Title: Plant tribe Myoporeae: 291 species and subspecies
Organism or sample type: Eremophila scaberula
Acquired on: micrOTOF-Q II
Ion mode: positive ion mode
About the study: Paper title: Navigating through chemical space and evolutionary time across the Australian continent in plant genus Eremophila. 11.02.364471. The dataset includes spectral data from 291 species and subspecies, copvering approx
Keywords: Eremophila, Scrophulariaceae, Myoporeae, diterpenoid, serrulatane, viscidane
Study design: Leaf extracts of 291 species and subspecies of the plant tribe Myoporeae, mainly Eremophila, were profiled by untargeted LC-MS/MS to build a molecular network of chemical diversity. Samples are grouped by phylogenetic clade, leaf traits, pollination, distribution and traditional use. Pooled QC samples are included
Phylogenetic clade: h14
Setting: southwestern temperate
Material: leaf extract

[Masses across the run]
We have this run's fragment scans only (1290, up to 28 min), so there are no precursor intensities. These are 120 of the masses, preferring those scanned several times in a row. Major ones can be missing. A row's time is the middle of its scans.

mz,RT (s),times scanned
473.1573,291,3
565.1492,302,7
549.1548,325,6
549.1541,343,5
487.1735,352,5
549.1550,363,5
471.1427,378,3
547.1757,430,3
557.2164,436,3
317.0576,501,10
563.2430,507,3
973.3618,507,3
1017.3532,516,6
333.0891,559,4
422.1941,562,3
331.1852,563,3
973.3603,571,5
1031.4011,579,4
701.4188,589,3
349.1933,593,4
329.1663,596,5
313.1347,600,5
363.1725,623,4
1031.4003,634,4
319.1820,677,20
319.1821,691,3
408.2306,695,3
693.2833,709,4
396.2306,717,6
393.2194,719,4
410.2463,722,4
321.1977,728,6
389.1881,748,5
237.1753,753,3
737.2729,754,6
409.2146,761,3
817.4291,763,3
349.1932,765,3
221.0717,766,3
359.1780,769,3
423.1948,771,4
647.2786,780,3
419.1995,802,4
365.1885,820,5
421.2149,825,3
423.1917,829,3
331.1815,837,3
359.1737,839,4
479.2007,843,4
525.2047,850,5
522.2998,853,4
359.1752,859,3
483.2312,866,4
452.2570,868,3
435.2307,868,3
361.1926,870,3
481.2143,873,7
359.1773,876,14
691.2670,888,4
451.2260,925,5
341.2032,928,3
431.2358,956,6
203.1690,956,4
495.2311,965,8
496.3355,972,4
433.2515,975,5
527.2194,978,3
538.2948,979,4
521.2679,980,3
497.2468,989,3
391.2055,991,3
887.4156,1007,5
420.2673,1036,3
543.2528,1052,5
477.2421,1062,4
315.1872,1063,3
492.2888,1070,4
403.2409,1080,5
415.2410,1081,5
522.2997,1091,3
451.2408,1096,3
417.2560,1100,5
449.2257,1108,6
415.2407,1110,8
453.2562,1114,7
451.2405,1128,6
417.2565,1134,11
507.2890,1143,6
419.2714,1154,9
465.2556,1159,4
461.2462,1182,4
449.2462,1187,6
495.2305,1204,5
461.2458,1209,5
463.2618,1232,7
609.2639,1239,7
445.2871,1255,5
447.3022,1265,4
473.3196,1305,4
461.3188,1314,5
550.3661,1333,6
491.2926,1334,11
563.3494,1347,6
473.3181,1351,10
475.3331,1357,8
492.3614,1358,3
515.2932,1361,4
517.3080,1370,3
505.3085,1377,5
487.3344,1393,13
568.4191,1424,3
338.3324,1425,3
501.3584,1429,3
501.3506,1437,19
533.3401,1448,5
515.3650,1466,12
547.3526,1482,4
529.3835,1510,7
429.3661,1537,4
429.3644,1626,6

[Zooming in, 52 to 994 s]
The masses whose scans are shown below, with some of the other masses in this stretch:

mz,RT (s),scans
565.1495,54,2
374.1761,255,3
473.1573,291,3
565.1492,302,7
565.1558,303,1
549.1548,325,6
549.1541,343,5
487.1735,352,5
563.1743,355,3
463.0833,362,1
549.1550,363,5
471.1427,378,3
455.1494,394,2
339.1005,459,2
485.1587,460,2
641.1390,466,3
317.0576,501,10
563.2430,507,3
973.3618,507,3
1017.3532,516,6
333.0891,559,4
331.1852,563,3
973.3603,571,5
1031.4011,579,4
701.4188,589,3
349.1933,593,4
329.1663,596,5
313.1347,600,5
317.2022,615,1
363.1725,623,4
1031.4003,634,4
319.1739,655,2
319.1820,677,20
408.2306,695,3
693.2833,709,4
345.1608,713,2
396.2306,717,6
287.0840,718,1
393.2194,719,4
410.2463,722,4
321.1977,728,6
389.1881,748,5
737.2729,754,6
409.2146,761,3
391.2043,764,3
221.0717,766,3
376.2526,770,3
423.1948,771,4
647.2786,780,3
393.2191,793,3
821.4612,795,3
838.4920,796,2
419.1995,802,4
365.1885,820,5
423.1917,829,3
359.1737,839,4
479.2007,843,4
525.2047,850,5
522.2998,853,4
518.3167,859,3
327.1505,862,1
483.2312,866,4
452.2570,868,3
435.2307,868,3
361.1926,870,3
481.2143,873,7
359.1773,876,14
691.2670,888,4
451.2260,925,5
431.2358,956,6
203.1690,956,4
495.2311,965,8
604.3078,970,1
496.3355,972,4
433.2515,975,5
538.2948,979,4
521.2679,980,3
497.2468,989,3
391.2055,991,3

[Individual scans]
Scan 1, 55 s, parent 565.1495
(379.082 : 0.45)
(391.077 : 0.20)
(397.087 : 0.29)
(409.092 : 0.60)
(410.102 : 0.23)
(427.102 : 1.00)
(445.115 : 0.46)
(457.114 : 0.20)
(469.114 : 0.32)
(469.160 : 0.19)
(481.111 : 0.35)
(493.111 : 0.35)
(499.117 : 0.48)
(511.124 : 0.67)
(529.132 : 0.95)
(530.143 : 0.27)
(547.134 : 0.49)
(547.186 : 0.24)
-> [M+H]+ of C26H28O14; probably Isoschaftoside, O=c1cc(-c2ccc(O)cc2)oc2c(C3OC(CO)C(O)C(O)C3O)c(O)c(C3OCC(O)C(O)C3O)c(O)c12 or a near isomer. A better scan would help confirm this.
Peaks: m/z 529.132 C26H25O12+ loss of 2 H2O; m/z 511.124 C26H23O11+ loss of 3 H2O; m/z 499.117 C25H23O11+; m/z 493.111 C26H21O10+; m/z 481.111 C25H21O10+; m/z 469.114 C24H21O10+; m/z 457.114 C23H21O10+; m/z 445.115 C22H21O10+; m/z 427.102 C22H19O9+; m/z 397.087 C21H17O8+
Structure candidates for C26H28O14 [M+H]+, most likely first: Isoschaftoside, O=c1cc(-c2ccc(O)cc2)oc2c(C3OC(CO)C(O)C(O)C3O)c(O)c(C3OCC(O)C(O)C3O)c(O)c12 22%; Schaftoside, O=c1cc(-c2ccc(O)cc2)oc2c(C3OCC(O)C(O)C3O)c(O)c(C3OC(CO)C(O)C(O)C3O)c(O)c12 20%; not listed 58%

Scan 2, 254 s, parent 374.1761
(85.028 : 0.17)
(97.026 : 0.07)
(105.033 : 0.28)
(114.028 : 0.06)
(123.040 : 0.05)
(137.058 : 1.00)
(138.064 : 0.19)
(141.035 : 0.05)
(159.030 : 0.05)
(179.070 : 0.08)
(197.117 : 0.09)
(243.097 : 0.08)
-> Tentatively Zingerone I(2)-glucopyranoside, COc1cc(CCC(C)=O)ccc1OC1OC(CO)C(O)C(O)C1O or a related isomer (C17H24O8, [M+NH4]+). Class: Organooxygen compounds. A better scan would help confirm this.
Peaks: m/z 197.117 C11H17O3+; m/z 179.070 C10H11O3+; m/z 159.030 C6H7O5+; m/z 137.058 C8H9O2+; m/z 105.033 C7H5O+; m/z 97.026 C5H5O2+; m/z 85.028 C4H5O2+

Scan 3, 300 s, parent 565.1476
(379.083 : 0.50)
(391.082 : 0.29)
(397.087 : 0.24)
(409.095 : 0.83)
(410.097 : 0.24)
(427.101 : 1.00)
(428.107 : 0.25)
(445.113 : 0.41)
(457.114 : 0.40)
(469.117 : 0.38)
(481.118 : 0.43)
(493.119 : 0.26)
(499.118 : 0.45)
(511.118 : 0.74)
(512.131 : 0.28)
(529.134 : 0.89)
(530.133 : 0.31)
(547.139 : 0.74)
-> C26H29O14+; most likely C26H28O14 as [M+H]+. No structure assigned. A better scan would help confirm this.
Peaks: m/z 547.139 C26H27O13+ loss of H2O; m/z 529.134 C26H25O12+ loss of 2 H2O; m/z 511.118 C26H23O11+ loss of 3 H2O; m/z 499.118 C25H23O11+; m/z 481.118 C25H21O10+; m/z 469.117 C24H21O10+; m/z 457.114 C23H21O10+; m/z 445.113 C22H21O10+; m/z 427.101 C22H19O9+; m/z 409.095 C15H21O13+; m/z 397.087 C21H17O8+; m/z 379.083 C14H19O12+

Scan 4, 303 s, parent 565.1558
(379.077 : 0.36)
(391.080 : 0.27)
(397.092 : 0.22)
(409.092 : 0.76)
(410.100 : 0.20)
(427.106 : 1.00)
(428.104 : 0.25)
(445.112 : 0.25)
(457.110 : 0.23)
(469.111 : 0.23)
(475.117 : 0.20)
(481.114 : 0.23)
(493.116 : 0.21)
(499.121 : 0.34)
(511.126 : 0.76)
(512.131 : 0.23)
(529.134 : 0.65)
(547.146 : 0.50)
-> [M+H]+ of C26H28O14: Isoschaftoside, O=c1cc(-c2ccc(O)cc2)oc2c(C3OC(CO)C(O)C(O)C3O)c(O)c(C3OCC(O)C(O)C3O)c(O)c12, or an isomer much like it. Class: Flavonoids.
Peaks: m/z 547.146 C26H27O13+ loss of H2O; m/z 529.134 C26H25O12+ loss of 2 H2O; m/z 511.126 C26H23O11+ loss of 3 H2O; m/z 499.121 C25H23O11+; m/z 493.116 C26H21O10+; m/z 481.114 C25H21O10+; m/z 469.111 C24H21O10+; m/z 457.110 C23H21O10+; m/z 445.112 C22H21O10+; m/z 397.092 C21H17O8+
Structure candidates for C26H28O14 [M+H]+, most likely first: Isoschaftoside, O=c1cc(-c2ccc(O)cc2)oc2c(C3OC(CO)C(O)C(O)C3O)c(O)c(C3OCC(O)C(O)C3O)c(O)c12 27%; Schaftoside, O=c1cc(-c2ccc(O)cc2)oc2c(C3OCC(O)C(O)C3O)c(O)c(C3OC(CO)C(O)C(O)C3O)c(O)c12 25%; not listed 48%

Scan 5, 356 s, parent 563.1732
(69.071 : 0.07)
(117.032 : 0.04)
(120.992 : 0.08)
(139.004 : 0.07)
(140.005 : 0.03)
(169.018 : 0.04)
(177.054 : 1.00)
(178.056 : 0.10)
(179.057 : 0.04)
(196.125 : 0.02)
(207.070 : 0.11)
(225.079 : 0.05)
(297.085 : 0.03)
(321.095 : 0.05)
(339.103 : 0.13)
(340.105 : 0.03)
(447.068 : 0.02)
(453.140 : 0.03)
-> C27H31O13+; most likely C27H30O13 as [M+H]+. No structure assigned.
Peaks: m/z 339.103 C16H19O8+; m/z 321.095 C16H17O7+; m/z 177.054 C10H9O3+; m/z 69.071 C5H9+
Structure candidates, most likely first: COC(=O)C1=COC(OC2OC(COC(=O)C=Cc3ccc(O)c(OC)c3)C(O)C(O)C2O)C2C(CO)=CC(O)C12 as [M+H-H2O]+ 14%; COc1cc(C=CC(=O)OCC2OC(Oc3c(OC)cc(C=CC(=O)O)cc3OC)C(O)C(O)C2O)ccc1O as [M+H]+ (in silico) 3%; not listed 83%

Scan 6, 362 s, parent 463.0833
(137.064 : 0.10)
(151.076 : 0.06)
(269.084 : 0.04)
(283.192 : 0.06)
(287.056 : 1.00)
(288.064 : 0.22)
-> Composition C21H19O12+; not identified further. Class: Flavonoids.
Peaks: m/z 287.056 C15H11O6+; m/z 151.076 C9H11O2+
Structure candidates, most likely first: O=C(O)C1OC(Oc2cc3c(O)cc(O)cc3[o+]c2-c2ccc(O)c(O)c2)C(O)C(O)C1O as [M]+ 5%; O=C(O)C1OC(Oc2cc(O)c3cc(O)c(-c4ccc(O)c(O)c4)[o+]c3c2)C(O)C(O)C1O as [M]+ 5%; Luteolin 7-glucuronide, O=C(O)C1OC(Oc2cc(O)c3c(=O)cc(-c4ccc(O)c(O)c4)oc3c2)C(O)C(O)C1O as [M+H]+ 4%; not listed 86%

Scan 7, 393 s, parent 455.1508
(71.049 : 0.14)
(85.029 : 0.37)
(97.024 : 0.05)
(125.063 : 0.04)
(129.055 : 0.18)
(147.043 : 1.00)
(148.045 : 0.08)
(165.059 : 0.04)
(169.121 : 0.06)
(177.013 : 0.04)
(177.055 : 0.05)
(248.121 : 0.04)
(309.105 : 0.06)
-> Composition C21H27O11+; not identified further.
Peaks: m/z 177.055 C10H9O3+; m/z 169.121 C10H17O2+; m/z 147.043 C9H7O2+; m/z 129.055 C6H9O3+; m/z 85.029 C4H5O2+; m/z 71.049 C4H7O+

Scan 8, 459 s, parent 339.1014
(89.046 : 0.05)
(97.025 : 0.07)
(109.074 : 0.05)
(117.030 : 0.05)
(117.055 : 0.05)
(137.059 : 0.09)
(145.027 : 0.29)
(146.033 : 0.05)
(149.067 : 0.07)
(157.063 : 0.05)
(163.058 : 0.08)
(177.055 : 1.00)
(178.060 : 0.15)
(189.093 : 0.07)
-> Ion formula probably C16H19O8+.
Peaks: m/z 189.093 C12H13O2+; m/z 177.055 C10H9O3+; m/z 157.063 C11H9O+; m/z 145.027 C9H5O2+; m/z 137.059 C8H9O2+; m/z 117.055 C5H9O3+

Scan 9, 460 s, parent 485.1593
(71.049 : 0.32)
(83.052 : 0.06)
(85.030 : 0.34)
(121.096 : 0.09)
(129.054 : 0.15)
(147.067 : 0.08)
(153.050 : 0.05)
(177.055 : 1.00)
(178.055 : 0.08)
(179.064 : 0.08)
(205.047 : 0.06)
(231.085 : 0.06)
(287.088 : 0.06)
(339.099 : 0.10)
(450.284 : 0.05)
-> Composition C22H29O12+; not identified further.
Peaks: m/z 287.088 C16H15O5+; m/z 231.085 C10H15O6+; m/z 205.047 C11H9O4+; m/z 177.055 C10H9O3+; m/z 147.067 C6H11O4+; m/z 129.054 C6H9O3+; m/z 85.030 C4H5O2+; m/z 71.049 C4H7O+

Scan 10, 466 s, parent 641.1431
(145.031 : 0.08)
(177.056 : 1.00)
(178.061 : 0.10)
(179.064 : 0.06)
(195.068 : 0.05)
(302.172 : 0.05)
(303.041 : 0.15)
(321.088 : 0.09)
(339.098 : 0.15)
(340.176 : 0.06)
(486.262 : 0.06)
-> C31H29O15+; most likely C31H28O15 as [M+H]+. No structure assigned. Class: Flavonoids. A better scan would help confirm this.
Peaks: m/z 339.098 C23H15O3+; m/z 321.088 C23H13O2+; m/z 177.056 C10H9O3+
Structure candidates for C31H28O15 [M+H]+, most likely first: Quercetin-3-O-(6"-feruloyl)-.beta.-galactopyranoside, COc1cc(C=CC(=O)OCC2OC(Oc3c(-c4ccc(O)c(O)c4)oc4cc(O)cc(O)c4c3=O)C(O)C(O)C2O)ccc1O 20%; COc1ccc(C=CC(=O)OCC2OC(Oc3c(-c4ccc(O)c(O)c4)oc4cc(O)cc(O)c4c3=O)C(O)C(O)C2O)cc1O (in silico) 14%; not listed 66%

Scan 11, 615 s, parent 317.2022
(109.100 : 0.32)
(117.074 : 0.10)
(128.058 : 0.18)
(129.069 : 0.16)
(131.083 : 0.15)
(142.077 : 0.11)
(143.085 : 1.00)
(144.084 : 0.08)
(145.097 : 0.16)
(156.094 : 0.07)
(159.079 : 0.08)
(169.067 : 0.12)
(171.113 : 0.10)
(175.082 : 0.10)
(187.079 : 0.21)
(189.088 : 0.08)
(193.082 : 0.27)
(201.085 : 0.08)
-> Ion formula probably C22H25N2+.
Peaks: m/z 143.085 C11H11+; m/z 131.083 C10H11+; m/z 129.069 C10H9+; m/z 109.100 C8H13+

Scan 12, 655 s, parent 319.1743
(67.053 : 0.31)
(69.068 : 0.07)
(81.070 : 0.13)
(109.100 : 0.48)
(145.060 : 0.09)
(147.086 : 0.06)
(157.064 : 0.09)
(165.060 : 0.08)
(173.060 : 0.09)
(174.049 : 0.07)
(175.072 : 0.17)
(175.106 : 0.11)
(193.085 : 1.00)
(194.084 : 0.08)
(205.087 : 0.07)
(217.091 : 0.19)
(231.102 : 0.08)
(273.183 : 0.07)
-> Reads as calcium adduct ion (CaC15H32O2Cl+).

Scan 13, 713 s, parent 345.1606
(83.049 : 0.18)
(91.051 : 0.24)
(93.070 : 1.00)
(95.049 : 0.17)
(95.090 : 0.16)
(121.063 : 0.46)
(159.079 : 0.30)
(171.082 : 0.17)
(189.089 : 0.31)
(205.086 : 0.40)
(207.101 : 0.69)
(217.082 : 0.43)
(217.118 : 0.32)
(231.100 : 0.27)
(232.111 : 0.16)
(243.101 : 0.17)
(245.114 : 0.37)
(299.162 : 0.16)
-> Reads as calcium adduct ion (CaC15H29O6+).

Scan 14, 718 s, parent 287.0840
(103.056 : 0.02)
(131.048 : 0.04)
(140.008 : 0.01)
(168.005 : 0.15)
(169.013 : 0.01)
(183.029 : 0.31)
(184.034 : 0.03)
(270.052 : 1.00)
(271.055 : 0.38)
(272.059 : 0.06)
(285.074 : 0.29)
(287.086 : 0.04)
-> Likely metal adduct ion.

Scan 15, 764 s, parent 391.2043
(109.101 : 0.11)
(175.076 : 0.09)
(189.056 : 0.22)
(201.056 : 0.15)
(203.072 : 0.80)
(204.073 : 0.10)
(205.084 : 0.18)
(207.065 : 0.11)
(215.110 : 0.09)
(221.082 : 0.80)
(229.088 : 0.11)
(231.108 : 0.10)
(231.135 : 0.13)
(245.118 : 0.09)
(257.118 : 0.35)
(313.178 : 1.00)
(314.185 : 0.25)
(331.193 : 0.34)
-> Likely metal adduct ion.

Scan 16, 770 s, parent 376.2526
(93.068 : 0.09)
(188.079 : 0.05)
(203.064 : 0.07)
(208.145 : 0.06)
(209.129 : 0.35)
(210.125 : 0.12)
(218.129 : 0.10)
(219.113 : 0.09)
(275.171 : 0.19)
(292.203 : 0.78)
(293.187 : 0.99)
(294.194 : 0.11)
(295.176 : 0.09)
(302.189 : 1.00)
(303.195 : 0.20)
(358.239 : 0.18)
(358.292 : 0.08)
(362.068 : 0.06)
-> Ion formula probably C21H34N3O3+.
Peaks: m/z 303.195 C19H27O3+ loss of C2H7N3; m/z 302.189 C17H24N3O2+ loss of C4H10O; m/z 294.194 C19H24N3+; m/z 219.113 C12H15N2O2+; m/z 218.129 C12H16N3O+; m/z 210.125 C10H16N3O2+; m/z 209.129 C11H17N2O2+; m/z 208.145 C11H18N3O+; m/z 93.068 C7H9+
Structure candidates for C21H33N3O3 [M+H]+, most likely first: CC(C)(C)C(=O)Nc1cc(NC(=O)C(C)(C)C)cc(NC(=O)C(C)(C)C)c1 43%; CC(C)CC(=O)Nc1cc(NC(=O)C(C)(C)C)cc(NC(=O)C(C)(C)C)c1 4%; not listed 53%

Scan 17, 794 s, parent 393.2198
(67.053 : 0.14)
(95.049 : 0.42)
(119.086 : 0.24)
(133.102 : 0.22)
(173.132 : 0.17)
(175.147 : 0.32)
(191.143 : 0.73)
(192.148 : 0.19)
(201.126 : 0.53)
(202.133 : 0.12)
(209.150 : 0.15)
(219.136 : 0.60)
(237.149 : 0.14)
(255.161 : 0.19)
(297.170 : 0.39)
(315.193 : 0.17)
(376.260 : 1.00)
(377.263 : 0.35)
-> Ion formula probably C29H29O+. May be an in-source fragment. Much of the strong signal is not assigned to this ion.

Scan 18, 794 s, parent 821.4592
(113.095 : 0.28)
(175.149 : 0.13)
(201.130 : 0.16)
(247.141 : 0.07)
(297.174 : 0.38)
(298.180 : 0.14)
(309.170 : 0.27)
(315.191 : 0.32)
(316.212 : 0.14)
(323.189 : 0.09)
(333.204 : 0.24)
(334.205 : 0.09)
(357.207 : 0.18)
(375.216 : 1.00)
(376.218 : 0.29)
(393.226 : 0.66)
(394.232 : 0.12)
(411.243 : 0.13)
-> Ion formula probably C44H69O14+.
Peaks: m/z 393.226 C22H33O6+; m/z 375.216 C22H31O5+; m/z 357.207 C22H29O4+; m/z 333.204 C20H29O4+; m/z 323.189 C18H27O5+; m/z 309.170 C17H25O5+; m/z 175.149 C13H19+; m/z 113.095 C7H13O+

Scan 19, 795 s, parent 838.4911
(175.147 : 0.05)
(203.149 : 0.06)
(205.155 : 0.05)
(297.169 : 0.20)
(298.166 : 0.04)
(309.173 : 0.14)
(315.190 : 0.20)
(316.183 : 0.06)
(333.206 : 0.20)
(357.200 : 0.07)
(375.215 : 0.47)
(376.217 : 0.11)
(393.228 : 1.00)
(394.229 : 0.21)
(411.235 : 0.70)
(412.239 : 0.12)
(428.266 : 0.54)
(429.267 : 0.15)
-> Ion formula probably C44H72NO14+. Another ion of the same compound would help confirm this.
Peaks: m/z 428.266 C22H38NO7+; m/z 393.228 C22H33O6+; m/z 333.206 C20H29O4+; m/z 298.166 C15H24NO5+; m/z 297.169 C16H25O5+; m/z 175.147 C13H19+

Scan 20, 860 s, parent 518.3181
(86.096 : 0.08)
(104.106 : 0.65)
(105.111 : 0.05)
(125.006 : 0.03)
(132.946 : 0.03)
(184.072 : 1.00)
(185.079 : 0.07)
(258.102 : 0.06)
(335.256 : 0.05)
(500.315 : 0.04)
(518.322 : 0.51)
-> C26H49NO7P+; most likely C26H48NO7P as [M+H]+. No structure assigned. Class: Glycerophospholipids.
Peaks: m/z 518.322 C26H49NO7P+ (precursor); m/z 500.315 C26H47NO6P+ loss of H2O; m/z 335.256 C21H35O3+; m/z 185.079 C9H13O4+; m/z 184.072 C5H15NO4P+; m/z 104.106 C5H14NO+; m/z 86.096 C5H12N+

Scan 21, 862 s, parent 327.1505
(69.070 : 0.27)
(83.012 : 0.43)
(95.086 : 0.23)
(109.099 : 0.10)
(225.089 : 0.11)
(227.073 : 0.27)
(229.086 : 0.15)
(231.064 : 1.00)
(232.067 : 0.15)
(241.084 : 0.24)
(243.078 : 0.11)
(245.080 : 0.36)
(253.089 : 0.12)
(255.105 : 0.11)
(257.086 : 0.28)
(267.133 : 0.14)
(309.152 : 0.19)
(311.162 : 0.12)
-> Likely metal adduct ion.

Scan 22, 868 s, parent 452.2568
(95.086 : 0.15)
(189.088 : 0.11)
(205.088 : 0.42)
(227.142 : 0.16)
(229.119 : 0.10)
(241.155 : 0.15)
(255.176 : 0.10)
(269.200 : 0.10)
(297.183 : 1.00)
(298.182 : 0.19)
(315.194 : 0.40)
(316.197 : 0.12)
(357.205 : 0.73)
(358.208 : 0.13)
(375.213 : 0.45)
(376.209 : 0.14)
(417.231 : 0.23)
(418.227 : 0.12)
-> Ion formula probably C24H38NO7+.
Peaks: m/z 418.227 C23H32NO6+; m/z 417.231 C24H33O6+ loss of H2O + NH3; m/z 376.209 C21H30NO5+ loss of C3H8O2; m/z 375.213 C22H31O5+ loss of C2H7NO2; m/z 357.205 C22H29O4+; m/z 315.194 C20H27O3+; m/z 298.182 C12H28NO7+; m/z 255.176 C18H23O+; m/z 229.119 C15H17O2+; m/z 227.142 C16H19O+; m/z 95.086 C7H11+

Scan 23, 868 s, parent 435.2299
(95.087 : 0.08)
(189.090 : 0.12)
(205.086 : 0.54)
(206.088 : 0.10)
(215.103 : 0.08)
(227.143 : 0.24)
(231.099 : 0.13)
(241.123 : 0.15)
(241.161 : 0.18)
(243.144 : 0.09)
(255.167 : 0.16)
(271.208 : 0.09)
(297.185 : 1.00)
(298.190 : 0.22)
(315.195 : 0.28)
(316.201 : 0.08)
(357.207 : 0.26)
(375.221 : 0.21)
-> C24H35O7+; most likely C24H34O7 as [M+H]+. No structure assigned. Class: Prenol lipids.
Peaks: m/z 357.207 C22H29O4+ loss of C2H6O3; m/z 315.195 C20H27O3+; m/z 297.185 C20H25O2+; m/z 271.208 C19H27O+; m/z 241.161 C17H21O+; m/z 241.123 C16H17O2+; m/z 231.099 C14H15O3+; m/z 227.143 C16H19O+; m/z 205.086 C12H13O3+; m/z 189.090 C12H13O2+; m/z 95.087 C7H11+

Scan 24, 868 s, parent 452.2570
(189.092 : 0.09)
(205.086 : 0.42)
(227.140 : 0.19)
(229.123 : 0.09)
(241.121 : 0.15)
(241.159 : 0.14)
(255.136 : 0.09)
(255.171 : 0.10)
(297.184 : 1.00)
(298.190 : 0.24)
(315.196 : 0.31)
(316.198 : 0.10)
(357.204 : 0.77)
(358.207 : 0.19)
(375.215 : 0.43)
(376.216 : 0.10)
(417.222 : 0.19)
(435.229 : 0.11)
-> Appears at about the same time as scan 23, and together they fit one molecule, C24H34O7, as [M+H]+ there and [M+NH4]+ here. So this ion is probably C24H38NO7+.
Peaks: m/z 417.222 C24H33O6+ loss of H2O + NH3; m/z 375.215 C22H31O5+ loss of C2H7NO2; m/z 357.204 C22H29O4+; m/z 315.196 C20H27O3+; m/z 241.159 C17H21O+; m/z 241.121 C16H17O2+; m/z 229.123 C15H17O2+; m/z 227.140 C16H19O+; m/z 205.086 C12H13O3+; m/z 189.092 C12H13O2+

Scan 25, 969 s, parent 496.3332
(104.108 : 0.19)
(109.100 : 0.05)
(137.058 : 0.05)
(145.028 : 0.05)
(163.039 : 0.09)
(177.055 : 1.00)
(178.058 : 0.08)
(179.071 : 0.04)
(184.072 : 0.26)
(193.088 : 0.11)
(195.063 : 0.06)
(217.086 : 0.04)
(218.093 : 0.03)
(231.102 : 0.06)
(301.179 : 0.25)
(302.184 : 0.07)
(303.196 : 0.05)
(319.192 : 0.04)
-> Composition C24H51NO7P+; not identified further. Class: Glycerophospholipids.
Peaks: m/z 301.179 C12H30O6P+; m/z 231.102 C14H15O3+; m/z 217.086 C13H13O3+; m/z 195.063 C10H11O4+; m/z 184.072 C5H15NO4P+; m/z 179.071 C10H11O3+; m/z 177.055 C10H9O3+; m/z 163.039 C9H7O3+; m/z 145.028 C9H5O2+; m/z 137.058 C8H9O2+; m/z 109.100 C8H13+; m/z 104.108 C5H14NO+

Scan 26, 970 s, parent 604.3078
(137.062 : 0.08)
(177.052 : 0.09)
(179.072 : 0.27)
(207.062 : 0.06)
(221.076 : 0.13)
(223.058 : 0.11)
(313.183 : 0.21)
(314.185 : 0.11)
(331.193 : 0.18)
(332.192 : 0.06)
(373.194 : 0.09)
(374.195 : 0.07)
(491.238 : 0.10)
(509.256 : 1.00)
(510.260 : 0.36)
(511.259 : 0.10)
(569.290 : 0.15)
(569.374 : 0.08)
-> Ion formula probably C32H46NO10+.
Peaks: m/z 509.256 C30H37O7+; m/z 491.238 C30H35O6+; m/z 374.195 C21H28NO5+; m/z 223.058 C11H11O5+; m/z 177.052 C10H9O3+

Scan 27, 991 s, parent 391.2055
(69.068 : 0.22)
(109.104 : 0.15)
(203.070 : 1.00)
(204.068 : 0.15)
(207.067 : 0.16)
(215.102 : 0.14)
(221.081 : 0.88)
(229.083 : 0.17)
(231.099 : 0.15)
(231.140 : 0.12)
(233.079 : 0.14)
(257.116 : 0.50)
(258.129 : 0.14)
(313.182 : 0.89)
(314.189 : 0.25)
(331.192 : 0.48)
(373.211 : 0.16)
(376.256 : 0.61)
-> Likely metal adduct ion.

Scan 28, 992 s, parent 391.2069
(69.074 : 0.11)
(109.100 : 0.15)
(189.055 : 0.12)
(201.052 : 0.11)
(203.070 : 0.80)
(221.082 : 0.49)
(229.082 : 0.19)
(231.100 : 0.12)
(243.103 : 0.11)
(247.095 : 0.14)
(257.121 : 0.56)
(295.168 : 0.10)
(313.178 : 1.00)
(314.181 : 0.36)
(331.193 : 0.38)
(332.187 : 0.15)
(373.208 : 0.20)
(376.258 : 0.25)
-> Likely metal adduct ion.

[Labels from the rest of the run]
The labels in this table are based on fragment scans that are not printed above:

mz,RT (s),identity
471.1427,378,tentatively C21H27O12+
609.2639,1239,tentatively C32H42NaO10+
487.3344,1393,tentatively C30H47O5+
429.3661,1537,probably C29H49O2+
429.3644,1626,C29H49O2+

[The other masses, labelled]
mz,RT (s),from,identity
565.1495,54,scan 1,"likely Isoschaftoside or an isomer, C26H28O14 [M+H]+"
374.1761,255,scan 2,"tentatively Zingerone I(2)-glucopyranoside or an isomer, C17H24O8 [M+NH4]+"
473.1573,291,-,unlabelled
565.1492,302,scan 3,probably C26H28O14 [M+H]+
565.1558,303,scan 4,"Isoschaftoside or an isomer, C26H28O14 [M+H]+"
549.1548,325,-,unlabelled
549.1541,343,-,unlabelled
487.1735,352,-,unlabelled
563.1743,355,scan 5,probably C27H30O13 [M+H]+
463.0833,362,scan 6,C21H19O12+
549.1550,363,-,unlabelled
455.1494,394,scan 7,C21H27O11+
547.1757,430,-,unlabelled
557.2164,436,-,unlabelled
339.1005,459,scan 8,tentatively C16H19O8+
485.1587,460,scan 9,C22H29O12+
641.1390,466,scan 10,probably C31H28O15 [M+H]+
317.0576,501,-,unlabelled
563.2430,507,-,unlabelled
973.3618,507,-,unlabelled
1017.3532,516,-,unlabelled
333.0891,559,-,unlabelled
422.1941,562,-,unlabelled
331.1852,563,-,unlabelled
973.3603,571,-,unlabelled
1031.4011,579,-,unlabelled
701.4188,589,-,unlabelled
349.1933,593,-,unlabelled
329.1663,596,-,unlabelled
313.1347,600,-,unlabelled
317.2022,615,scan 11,tentatively C22H25N2+
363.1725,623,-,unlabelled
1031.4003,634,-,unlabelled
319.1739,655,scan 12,probably a calcium adduct ion
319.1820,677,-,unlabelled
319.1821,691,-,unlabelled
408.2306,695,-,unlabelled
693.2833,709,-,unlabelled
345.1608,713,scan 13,probably a calcium adduct ion
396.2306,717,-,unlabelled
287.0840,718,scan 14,probably a metal adduct ion
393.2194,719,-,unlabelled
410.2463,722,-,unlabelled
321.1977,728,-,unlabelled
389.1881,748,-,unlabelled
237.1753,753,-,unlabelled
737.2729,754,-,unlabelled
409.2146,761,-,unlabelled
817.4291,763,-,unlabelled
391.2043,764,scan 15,probably a metal adduct ion
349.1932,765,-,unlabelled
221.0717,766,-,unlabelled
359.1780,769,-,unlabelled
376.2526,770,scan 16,tentatively C21H34N3O3+
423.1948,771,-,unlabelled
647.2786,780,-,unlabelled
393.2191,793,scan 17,tentatively C29H29O+ (the spectrum may be mixed)
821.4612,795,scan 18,tentatively C44H69O14+
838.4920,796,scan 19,tentatively C44H72NO14+
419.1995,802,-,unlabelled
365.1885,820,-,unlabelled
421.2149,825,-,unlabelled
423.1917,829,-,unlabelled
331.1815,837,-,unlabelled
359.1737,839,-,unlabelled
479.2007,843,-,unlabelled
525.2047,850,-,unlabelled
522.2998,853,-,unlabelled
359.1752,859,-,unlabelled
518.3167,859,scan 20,probably C26H48NO7P [M+H]+
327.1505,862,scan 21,probably a metal adduct ion
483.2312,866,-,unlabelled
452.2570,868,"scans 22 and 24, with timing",probably [M+NH4]+ of the molecule that gives 435.2307 (C24H34O7)
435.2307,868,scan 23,probably C24H34O7 [M+H]+
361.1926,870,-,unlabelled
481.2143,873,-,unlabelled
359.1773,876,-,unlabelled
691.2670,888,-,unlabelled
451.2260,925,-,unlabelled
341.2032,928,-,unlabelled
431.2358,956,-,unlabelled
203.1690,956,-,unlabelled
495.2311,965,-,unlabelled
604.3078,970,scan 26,tentatively C32H46NO10+
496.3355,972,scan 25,C24H51NO7P+
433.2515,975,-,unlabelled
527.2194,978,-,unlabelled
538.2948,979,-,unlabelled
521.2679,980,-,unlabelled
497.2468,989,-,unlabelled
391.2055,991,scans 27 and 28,probably a metal adduct ion
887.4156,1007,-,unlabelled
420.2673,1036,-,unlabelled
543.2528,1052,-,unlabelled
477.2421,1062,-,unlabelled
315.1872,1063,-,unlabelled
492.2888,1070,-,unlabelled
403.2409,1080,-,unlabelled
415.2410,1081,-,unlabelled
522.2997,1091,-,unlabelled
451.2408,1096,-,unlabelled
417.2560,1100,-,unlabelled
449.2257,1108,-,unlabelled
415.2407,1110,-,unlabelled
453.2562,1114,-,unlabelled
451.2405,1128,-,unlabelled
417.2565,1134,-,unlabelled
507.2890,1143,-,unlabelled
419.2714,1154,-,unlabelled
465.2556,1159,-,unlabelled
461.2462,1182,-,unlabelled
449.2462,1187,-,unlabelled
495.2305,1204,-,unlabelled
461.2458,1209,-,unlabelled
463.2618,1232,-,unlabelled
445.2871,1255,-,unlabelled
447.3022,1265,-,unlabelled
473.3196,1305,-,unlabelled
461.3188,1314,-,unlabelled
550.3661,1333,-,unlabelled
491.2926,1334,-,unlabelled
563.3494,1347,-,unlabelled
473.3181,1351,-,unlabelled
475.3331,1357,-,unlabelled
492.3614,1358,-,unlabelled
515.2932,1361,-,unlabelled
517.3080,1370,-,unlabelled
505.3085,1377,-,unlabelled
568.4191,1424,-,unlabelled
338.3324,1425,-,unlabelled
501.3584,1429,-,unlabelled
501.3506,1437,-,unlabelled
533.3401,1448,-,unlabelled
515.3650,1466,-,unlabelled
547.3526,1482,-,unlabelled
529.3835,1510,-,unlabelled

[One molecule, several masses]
- At 868 s, 2 masses probably come from one molecule, C24H34O7: 435.2307 [M+H]+ and 452.2570 [M+NH4]+.